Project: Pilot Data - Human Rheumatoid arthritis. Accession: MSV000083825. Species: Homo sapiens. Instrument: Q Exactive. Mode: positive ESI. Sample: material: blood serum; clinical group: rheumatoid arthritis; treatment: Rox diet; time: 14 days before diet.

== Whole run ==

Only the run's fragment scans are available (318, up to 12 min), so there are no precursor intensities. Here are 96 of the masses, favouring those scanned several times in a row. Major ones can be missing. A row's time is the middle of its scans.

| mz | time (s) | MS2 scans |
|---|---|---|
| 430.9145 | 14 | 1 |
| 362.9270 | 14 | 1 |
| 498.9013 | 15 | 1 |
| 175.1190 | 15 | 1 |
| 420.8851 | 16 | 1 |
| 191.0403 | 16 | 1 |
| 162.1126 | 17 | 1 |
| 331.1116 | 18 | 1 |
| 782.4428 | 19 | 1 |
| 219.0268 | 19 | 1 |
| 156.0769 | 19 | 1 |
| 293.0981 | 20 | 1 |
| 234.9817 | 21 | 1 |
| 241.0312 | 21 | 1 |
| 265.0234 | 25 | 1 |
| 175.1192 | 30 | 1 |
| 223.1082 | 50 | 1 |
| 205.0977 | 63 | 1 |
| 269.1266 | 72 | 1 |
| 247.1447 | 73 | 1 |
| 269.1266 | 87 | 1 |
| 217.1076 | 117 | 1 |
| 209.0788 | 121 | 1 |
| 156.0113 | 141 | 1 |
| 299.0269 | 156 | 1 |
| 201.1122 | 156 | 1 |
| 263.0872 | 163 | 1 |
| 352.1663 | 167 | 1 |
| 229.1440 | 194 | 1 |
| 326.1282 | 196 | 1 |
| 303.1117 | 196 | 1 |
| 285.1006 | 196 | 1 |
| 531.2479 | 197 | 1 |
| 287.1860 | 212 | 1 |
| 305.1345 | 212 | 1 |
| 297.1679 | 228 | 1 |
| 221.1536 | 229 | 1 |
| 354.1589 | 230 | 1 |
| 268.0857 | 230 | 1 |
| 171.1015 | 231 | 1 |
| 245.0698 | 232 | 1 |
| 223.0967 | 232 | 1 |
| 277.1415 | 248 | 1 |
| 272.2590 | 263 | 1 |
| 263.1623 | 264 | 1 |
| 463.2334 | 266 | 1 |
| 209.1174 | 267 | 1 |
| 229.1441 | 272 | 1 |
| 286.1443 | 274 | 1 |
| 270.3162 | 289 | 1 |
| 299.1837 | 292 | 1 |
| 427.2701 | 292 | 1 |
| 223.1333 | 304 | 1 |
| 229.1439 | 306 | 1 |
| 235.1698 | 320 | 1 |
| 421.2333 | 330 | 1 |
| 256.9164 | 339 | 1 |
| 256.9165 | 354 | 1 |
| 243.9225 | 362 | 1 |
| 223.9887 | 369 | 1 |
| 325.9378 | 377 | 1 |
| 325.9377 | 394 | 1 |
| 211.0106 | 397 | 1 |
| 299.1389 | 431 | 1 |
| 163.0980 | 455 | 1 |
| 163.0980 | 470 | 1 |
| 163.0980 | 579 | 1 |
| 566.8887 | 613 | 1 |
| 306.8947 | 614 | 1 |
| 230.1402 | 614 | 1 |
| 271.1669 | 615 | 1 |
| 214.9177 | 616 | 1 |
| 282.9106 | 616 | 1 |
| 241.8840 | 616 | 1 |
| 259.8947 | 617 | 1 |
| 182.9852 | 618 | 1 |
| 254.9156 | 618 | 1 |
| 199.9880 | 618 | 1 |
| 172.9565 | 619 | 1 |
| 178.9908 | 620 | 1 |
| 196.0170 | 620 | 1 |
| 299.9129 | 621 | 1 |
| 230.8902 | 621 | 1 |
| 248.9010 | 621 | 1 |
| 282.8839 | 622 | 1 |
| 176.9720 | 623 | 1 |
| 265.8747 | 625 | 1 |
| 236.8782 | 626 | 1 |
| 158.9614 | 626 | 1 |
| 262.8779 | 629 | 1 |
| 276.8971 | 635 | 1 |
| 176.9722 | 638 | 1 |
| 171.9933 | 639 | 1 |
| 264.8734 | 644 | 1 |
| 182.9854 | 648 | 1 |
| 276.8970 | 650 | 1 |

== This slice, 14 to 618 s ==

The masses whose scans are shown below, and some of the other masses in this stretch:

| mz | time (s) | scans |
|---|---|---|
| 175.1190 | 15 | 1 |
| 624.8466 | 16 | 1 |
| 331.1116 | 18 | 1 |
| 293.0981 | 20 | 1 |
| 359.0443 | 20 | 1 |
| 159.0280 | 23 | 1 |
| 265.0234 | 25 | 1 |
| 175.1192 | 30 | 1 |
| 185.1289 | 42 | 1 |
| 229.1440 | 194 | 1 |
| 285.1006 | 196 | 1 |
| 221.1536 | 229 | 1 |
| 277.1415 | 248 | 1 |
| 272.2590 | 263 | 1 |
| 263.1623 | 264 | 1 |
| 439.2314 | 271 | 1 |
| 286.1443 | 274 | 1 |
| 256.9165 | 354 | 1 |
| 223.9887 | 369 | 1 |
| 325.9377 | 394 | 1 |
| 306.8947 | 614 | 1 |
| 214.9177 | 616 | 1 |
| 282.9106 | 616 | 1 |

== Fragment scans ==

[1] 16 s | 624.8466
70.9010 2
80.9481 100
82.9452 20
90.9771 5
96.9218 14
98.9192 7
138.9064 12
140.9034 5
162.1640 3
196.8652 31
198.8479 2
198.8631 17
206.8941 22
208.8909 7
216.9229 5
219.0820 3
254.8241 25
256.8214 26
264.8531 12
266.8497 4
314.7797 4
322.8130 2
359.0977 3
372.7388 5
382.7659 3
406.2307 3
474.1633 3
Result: Likely inorganic or metal-containing ion.

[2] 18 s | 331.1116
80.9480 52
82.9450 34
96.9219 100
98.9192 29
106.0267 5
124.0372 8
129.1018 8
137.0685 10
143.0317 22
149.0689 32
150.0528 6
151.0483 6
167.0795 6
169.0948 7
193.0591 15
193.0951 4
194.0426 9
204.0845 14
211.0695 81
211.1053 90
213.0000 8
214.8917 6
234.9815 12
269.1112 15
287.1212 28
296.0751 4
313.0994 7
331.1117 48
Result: Likely formula C11H20N2O8 ([M+Na]+, ion C11H20N2NaO8+).
Chance of each structure for C11H20N2O8 [M+Na]+:
NC(=O)CCC(NC(C=O)C(O)C(O)C(O)CO)C(=O)O (in silico): 0.14
NC(CCC(=O)NC(C=O)C(O)C(O)C(O)CO)C(=O)O: 0.04
something else: 0.82
Peaks:
106.0267 C4H5NNaO+
124.0372 C4H7NNaO2+
129.1018 C6H13N2O+
137.0685 C5H10N2NaO+
143.0317 C4H8NaO4+
149.0689 C6H10N2NaO+
150.0528 C6H9NNaO2+
151.0483 C5H8N2NaO2+
167.0795 C6H12N2NaO2+
169.0948 C6H14N2NaO2+
193.0591 C7H10N2NaO3+
193.0951 C8H14N2NaO2+
194.0426 C7H9NNaO4+
204.0845 C6H15NNaO5+
211.0695 C7H12N2NaO4+
211.1053 C8H16N2NaO3+
213.0000 C6H6NaO7+
269.1112 C10H18N2NaO5+ loss of CH2O3
287.1212 C10H20N2NaO6+ loss of CO2
331.1117 C11H20N2NaO8+ (precursor)

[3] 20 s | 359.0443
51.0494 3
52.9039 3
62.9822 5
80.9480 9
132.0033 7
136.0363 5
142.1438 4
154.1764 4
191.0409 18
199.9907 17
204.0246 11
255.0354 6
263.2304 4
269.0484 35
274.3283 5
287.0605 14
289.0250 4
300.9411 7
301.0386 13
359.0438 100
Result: Ranked ion formulas (unconfirmed): C9H12N4NaO10+ 0.10.

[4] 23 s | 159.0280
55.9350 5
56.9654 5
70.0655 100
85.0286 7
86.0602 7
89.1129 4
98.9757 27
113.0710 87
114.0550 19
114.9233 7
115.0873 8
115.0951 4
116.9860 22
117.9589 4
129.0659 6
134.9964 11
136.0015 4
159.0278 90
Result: Fragments with one fitting formula: 85.0286 C4H5O2+.

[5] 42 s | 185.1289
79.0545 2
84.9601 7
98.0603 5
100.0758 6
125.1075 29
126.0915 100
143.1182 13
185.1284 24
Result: Likely N-[3-(2-oxopyrrolidin-1-yl)propyl]acetamide, CC(=O)NCCCN1CCCC1=O (C9H16N2O2, [M+H]+).
Chance of each structure for C9H16N2O2 [M+H]+:
N-[3-(2-oxopyrrolidin-1-yl)propyl]acetamide, CC(=O)NCCCN1CCCC1=O: 0.75
something else: 0.25
Peaks:
98.0603 C5H8NO+ loss of C4H9NO
100.0758 C5H10NO+ loss of C4H7NO
125.1075 C7H13N2+ loss of C2H4O2
126.0915 C7H12NO+ (piece *CCCN1CCCC1=O)
143.1182 C7H15N2O+ loss of C2H2O
185.1284 C9H17N2O2+ (precursor)

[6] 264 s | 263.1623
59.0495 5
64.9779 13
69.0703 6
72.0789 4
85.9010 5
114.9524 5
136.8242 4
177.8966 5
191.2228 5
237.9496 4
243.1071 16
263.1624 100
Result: Ion formula C14H24NaO3+; adduct and structure open. Another ion of the same compound would help confirm this.

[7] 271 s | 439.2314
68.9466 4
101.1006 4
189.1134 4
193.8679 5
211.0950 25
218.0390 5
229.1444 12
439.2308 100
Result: Likely formula C21H36O8 ([M+Na]+, ion C21H36NaO8+). This scan alone may not settle the call.
Chance of each structure for C21H36O8 [M+Na]+:
9-[2-(8-carboxyoctanoyloxy)propoxy]-9-oxononanoic acid, CC(COC(=O)CCCCCCCC(=O)O)OC(=O)CCCCCCCC(=O)O: 0.45
something else: 0.55
Peaks:
211.0950 C9H16NaO4+
229.1444 C12H21O4+
439.2308 C21H36NaO8+ (precursor)

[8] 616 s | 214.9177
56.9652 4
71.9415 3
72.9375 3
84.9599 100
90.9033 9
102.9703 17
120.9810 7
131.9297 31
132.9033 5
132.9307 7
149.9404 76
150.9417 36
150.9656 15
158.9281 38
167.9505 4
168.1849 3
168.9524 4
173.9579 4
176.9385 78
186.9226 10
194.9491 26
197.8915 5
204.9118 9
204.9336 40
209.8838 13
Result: Likely inorganic or metal-containing ion.

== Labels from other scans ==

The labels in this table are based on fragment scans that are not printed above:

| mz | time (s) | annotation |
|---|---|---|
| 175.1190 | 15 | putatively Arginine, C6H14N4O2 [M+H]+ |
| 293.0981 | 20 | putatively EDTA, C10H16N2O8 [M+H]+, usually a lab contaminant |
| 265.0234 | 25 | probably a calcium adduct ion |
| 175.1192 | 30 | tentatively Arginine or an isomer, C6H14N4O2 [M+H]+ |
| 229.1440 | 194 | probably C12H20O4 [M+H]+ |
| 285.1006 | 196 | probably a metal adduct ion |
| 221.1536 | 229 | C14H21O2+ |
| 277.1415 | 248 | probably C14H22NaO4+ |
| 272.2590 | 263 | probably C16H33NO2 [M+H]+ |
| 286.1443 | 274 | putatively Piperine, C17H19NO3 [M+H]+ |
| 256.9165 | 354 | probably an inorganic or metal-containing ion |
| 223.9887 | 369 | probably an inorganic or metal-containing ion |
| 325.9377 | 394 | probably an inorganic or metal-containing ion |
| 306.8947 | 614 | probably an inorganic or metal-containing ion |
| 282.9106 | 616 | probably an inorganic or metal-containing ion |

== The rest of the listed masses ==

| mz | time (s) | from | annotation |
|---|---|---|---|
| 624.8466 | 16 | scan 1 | probably an inorganic or metal-containing ion |
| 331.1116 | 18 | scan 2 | probably C11H20N2O8 [M+Na]+ |
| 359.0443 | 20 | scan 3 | unknown |
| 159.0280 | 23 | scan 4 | unknown |
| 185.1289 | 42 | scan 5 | likely N-[3-(2-oxopyrrolidin-1-yl)propyl]acetamide, C9H16N2O2 [M+H]+ |
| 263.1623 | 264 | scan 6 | probably C14H24NaO3+ |
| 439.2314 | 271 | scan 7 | probably C21H36O8 [M+Na]+ |
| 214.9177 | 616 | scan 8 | probably an inorganic or metal-containing ion |